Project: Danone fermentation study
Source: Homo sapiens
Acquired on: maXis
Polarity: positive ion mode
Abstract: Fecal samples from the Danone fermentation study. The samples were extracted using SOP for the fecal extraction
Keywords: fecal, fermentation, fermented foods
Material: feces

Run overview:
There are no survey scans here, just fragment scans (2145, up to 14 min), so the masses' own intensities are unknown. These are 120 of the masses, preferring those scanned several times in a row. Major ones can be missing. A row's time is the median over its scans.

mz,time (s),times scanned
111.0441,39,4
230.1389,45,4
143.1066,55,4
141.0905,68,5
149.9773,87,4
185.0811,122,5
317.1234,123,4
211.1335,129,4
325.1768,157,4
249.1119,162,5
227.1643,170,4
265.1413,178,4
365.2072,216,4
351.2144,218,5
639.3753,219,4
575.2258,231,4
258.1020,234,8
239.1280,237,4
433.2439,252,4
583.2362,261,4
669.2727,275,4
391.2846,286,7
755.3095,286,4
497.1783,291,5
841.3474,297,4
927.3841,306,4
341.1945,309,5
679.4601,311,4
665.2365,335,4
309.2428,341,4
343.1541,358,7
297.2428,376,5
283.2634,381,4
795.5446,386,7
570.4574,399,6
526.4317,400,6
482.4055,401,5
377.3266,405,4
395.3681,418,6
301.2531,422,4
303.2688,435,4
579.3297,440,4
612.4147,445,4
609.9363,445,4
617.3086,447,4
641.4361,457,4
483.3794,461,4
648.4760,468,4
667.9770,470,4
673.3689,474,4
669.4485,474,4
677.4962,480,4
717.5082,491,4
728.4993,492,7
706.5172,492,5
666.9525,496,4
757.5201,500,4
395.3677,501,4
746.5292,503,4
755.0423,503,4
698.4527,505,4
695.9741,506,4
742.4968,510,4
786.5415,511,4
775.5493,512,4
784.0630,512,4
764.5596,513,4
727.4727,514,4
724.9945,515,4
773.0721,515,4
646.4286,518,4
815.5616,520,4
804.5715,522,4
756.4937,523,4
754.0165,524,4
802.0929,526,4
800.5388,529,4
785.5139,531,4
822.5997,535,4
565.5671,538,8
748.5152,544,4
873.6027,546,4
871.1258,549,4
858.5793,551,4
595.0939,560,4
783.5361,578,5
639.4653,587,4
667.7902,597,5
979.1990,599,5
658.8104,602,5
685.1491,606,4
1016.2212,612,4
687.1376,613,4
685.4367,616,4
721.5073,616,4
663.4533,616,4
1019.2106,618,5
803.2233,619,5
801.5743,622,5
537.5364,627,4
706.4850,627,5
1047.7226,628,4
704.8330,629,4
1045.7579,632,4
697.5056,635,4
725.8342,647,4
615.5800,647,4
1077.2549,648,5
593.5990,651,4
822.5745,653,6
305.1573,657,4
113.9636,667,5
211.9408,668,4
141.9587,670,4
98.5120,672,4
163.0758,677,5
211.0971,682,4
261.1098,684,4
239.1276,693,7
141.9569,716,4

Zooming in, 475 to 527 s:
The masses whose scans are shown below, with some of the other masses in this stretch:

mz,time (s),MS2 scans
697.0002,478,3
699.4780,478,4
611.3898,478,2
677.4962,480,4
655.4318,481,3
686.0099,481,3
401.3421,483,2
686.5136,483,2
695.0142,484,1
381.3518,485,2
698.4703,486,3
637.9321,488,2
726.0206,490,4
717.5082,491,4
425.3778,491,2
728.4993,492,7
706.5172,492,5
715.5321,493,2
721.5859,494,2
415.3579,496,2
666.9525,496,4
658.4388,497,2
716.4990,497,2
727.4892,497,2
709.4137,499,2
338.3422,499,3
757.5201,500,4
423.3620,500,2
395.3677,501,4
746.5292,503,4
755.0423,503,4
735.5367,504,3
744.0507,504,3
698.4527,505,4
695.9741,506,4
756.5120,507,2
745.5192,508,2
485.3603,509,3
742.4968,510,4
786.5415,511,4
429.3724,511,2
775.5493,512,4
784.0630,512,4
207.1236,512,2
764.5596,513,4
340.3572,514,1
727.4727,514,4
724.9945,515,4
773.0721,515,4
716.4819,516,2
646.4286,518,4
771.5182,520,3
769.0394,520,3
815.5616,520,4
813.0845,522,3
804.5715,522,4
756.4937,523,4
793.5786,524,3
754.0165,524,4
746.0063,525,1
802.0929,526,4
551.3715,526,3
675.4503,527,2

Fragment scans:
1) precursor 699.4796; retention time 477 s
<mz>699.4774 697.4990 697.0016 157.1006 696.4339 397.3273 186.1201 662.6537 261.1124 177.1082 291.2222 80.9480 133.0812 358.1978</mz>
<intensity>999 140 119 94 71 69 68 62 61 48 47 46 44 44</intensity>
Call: Ion formula probably C40H68NaO8+. Another ion of the same compound would help confirm this.

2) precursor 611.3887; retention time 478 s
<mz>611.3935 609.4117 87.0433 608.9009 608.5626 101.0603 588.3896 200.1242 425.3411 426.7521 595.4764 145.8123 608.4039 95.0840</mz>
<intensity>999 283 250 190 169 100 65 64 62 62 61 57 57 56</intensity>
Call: Fragments with one fitting formula: 101.0603 C5H9O2+, 87.0433 C4H7O2+.

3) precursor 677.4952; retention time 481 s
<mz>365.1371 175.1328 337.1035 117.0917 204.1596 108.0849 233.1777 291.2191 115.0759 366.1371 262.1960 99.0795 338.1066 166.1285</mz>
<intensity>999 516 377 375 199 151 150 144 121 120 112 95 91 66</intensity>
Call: Ion formula probably C40H69O8+. This scan alone may not settle the call.

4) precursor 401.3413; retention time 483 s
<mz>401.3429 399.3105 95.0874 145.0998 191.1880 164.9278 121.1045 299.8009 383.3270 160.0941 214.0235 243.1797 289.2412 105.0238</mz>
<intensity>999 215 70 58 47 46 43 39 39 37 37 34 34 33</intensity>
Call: Ion formula probably C27H45O2+.

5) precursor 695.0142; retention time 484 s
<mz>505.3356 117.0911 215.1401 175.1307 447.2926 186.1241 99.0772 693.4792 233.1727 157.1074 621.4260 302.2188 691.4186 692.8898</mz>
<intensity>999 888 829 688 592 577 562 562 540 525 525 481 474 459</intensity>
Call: Fragments with one fitting formula: 157.1074 C6H13N4O+, 117.0911 C6H13O2+.

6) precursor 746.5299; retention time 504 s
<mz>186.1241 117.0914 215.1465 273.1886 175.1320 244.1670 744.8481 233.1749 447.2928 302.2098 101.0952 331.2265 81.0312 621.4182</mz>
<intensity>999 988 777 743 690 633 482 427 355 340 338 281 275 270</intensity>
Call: Fragments with one fitting formula: 117.0914 C6H13O2+.

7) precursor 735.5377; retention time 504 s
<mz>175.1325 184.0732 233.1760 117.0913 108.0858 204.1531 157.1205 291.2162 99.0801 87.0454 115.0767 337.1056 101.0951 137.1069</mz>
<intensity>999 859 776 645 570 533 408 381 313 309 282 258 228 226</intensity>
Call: Fragments with one fitting formula: 137.1069 C8H13N2+, 117.0913 C6H13O2+.

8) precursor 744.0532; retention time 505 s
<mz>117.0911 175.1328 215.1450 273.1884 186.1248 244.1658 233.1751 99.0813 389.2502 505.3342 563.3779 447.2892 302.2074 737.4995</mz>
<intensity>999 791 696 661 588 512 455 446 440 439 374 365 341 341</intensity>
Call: Fragments with one fitting formula: 117.0911 C6H13O2+.

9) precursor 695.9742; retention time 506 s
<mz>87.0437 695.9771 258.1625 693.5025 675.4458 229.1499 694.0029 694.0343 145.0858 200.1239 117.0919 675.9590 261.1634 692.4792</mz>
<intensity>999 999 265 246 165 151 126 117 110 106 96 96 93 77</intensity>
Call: Fragments with one fitting formula: 145.0858 C7H13O3+, 87.0437 C4H7O2+.

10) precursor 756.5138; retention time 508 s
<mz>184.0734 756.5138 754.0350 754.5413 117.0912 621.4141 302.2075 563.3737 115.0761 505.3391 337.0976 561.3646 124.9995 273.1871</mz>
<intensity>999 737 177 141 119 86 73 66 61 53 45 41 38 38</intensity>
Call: A weak lead: PS 35:2, C41H76NO10P, [M+H-H2O]+. This scan alone may not settle the call.

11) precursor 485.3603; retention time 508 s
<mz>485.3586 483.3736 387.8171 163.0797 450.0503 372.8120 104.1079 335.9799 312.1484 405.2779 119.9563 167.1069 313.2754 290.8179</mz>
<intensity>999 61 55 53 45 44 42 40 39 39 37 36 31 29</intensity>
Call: Ion formula probably C29H50NaO4+. Another ion of the same compound would help confirm this.

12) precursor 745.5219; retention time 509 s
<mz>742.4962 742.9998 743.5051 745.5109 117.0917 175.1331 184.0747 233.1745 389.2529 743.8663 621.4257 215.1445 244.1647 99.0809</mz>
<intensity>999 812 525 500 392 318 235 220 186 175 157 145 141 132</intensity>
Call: Fragments with one fitting formula: 117.0917 C6H13O2+, 99.0809 C6H11O+.

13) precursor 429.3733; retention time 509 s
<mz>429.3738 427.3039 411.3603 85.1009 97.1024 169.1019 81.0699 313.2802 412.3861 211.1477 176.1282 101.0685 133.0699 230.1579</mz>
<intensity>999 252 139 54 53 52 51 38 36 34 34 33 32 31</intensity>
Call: Assigned ions: 411.3603 C29H47O+, 211.1477 C16H19+, 169.1019 C13H13+, 85.1009 C6H13+, 81.0699 C6H9+. Ion formula probably C29H49O2+.

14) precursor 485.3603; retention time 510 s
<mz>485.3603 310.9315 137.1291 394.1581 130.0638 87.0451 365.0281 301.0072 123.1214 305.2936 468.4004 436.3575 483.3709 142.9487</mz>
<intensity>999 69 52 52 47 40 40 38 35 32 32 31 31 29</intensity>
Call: Ion formula probably C29H50NaO4+. Another ion of the same compound would help confirm this.

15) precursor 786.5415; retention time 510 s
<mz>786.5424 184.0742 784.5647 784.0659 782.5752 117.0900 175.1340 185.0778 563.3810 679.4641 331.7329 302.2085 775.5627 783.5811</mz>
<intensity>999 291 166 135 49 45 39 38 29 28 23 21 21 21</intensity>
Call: Ion formula probably C46H77NO7P+. This scan alone may not settle the call.

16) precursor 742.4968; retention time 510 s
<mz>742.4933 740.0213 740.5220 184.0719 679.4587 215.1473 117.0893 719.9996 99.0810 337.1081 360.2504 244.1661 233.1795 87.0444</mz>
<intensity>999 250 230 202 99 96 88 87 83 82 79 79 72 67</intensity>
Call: Fragments with one fitting formula: 99.0810 C6H11O+, 87.0444 C4H7O2+.

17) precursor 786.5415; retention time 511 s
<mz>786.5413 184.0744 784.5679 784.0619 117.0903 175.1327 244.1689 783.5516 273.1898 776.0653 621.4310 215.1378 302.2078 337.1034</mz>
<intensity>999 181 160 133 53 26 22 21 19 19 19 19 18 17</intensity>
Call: Ion formula probably C46H77NO7P+. This scan alone may not settle the call.

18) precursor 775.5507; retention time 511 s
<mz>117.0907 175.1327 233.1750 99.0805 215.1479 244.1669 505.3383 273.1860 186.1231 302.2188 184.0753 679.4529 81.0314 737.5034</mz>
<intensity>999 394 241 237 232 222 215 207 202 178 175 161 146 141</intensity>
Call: Fragments with one fitting formula: 99.0805 C6H11O+.

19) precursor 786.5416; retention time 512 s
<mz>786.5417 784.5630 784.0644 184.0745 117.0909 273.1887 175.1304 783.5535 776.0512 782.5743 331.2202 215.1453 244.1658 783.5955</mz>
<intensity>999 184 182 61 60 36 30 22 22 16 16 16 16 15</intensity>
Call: Ion formula probably C46H77NO7P+. This scan alone may not settle the call.

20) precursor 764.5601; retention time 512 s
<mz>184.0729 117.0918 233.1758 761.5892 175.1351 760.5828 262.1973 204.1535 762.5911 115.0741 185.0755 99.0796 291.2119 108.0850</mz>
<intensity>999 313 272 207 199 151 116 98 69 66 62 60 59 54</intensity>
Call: Peaks explained: 233.1758 C12H25O4+, 184.0729 C5H15NO4P+, 117.0918 C6H13O2+, 99.0796 C6H11O+. Lipid: PC O-36:6 (C44H78NO7P, [M+H]+).

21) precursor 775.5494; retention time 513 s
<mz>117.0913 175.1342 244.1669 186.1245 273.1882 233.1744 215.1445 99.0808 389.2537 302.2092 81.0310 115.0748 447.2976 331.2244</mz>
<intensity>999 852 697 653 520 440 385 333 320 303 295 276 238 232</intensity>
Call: Fragments with one fitting formula: 117.0913 C6H13O2+, 99.0808 C6H11O+.

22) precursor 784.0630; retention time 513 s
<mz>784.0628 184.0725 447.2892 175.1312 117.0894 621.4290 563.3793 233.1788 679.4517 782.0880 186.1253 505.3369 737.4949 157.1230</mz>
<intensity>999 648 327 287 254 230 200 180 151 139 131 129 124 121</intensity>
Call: Fragments with one fitting formula: 157.1230 C9H17O2+.

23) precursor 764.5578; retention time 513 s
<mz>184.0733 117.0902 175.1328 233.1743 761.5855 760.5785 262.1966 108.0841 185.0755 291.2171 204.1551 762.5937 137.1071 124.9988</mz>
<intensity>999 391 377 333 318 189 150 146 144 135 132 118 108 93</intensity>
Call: Assigned product ions: 233.1743 C12H25O4+, 184.0733 C5H15NO4P+, 175.1328 C9H19O3+, 117.0902 C6H13O2+. ether phosphatidylcholine; PC O-36:6; C44H78NO7P; [M+H]+. Only the total of carbons and double bonds is known.

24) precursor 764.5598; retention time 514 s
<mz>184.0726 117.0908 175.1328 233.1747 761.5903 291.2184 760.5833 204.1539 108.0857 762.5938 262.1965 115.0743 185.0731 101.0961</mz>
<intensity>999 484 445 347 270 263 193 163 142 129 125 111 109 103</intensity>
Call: Peaks explained: 233.1747 C12H25O4+, 184.0726 C5H15NO4P+, 175.1328 C9H19O3+, 117.0908 C6H13O2+. Lipid: PC O-36:6 (C44H78NO7P, [M+H]+). Sum composition; the individual chains are not resolved.

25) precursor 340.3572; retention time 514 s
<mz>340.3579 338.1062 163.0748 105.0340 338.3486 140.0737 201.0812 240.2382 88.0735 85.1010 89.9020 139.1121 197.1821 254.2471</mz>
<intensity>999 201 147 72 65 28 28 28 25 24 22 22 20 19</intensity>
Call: Composition C22H46NO+; not identified further. This scan alone may not settle the call.

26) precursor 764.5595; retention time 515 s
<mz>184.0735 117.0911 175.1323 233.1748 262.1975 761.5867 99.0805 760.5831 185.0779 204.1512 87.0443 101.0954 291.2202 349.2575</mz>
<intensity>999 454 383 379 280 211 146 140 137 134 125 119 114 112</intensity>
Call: Assigned product ions: 233.1748 C12H25O4+, 184.0735 C5H15NO4P+, 175.1323 C9H19O3+, 117.0911 C6H13O2+. Lipid: PC O-36:6 (C44H78NO7P, [M+H]+).

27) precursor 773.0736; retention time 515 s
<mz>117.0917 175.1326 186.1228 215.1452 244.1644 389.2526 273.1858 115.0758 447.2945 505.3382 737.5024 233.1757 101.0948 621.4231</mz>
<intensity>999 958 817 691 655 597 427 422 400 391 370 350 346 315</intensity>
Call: Fragments with one fitting formula: 117.0917 C6H13O2+, 115.0758 C6H11O2+.

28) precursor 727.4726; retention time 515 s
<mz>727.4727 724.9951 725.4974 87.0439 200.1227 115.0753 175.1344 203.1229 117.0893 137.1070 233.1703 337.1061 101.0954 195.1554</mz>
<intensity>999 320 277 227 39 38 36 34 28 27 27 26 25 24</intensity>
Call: Fragments with one fitting formula: 137.1070 C8H13N2+, 115.0753 C6H11O2+, 87.0439 C4H7O2+.

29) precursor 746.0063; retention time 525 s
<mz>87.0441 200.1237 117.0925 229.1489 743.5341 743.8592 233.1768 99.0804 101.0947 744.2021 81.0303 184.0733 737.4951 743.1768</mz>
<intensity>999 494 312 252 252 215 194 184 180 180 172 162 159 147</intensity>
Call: Fragments with one fitting formula: 99.0804 C6H11O+, 87.0441 C4H7O2+.

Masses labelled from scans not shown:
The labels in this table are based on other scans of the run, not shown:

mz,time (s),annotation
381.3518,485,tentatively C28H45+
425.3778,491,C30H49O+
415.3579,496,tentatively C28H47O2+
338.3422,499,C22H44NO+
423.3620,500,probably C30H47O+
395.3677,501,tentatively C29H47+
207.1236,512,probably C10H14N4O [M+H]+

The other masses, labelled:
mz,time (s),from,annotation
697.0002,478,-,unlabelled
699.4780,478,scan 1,tentatively C40H68NaO8+
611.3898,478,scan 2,unlabelled
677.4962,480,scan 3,tentatively C40H69O8+
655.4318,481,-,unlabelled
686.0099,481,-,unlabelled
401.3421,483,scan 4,tentatively C27H45O2+
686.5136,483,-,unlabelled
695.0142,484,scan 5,unlabelled
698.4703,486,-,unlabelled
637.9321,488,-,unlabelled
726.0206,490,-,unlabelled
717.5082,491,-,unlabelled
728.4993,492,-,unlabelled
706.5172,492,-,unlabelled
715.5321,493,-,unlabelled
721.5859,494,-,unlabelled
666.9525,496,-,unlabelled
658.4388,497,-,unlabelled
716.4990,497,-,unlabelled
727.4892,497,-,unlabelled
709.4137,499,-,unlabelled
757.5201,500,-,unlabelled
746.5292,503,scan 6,unlabelled
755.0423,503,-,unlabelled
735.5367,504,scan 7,unlabelled
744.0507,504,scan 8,unlabelled
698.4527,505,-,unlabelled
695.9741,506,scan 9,unlabelled
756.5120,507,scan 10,"tentatively PS 35:2, C41H76NO10P [M+H-H2O]+"
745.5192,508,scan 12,unlabelled
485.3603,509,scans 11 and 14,tentatively C29H50NaO4+
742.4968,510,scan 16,unlabelled
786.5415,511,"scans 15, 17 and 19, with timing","tentatively C46H77NO7P+, though it may just be [M+Na]+ of the molecule that gives 764.5596 (PC O-36:6)"
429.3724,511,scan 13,tentatively C29H49O2+
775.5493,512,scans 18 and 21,unlabelled
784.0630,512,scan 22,unlabelled
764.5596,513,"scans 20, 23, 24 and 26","PC O-36:6, C44H78NO7P [M+H]+"
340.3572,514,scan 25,probably C22H46NO+
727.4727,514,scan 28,unlabelled
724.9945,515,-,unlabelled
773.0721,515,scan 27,unlabelled
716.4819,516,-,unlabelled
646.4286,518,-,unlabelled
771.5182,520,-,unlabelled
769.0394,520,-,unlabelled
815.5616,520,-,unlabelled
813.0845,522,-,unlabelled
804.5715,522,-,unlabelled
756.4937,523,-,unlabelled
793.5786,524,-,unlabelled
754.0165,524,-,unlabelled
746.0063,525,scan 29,unlabelled
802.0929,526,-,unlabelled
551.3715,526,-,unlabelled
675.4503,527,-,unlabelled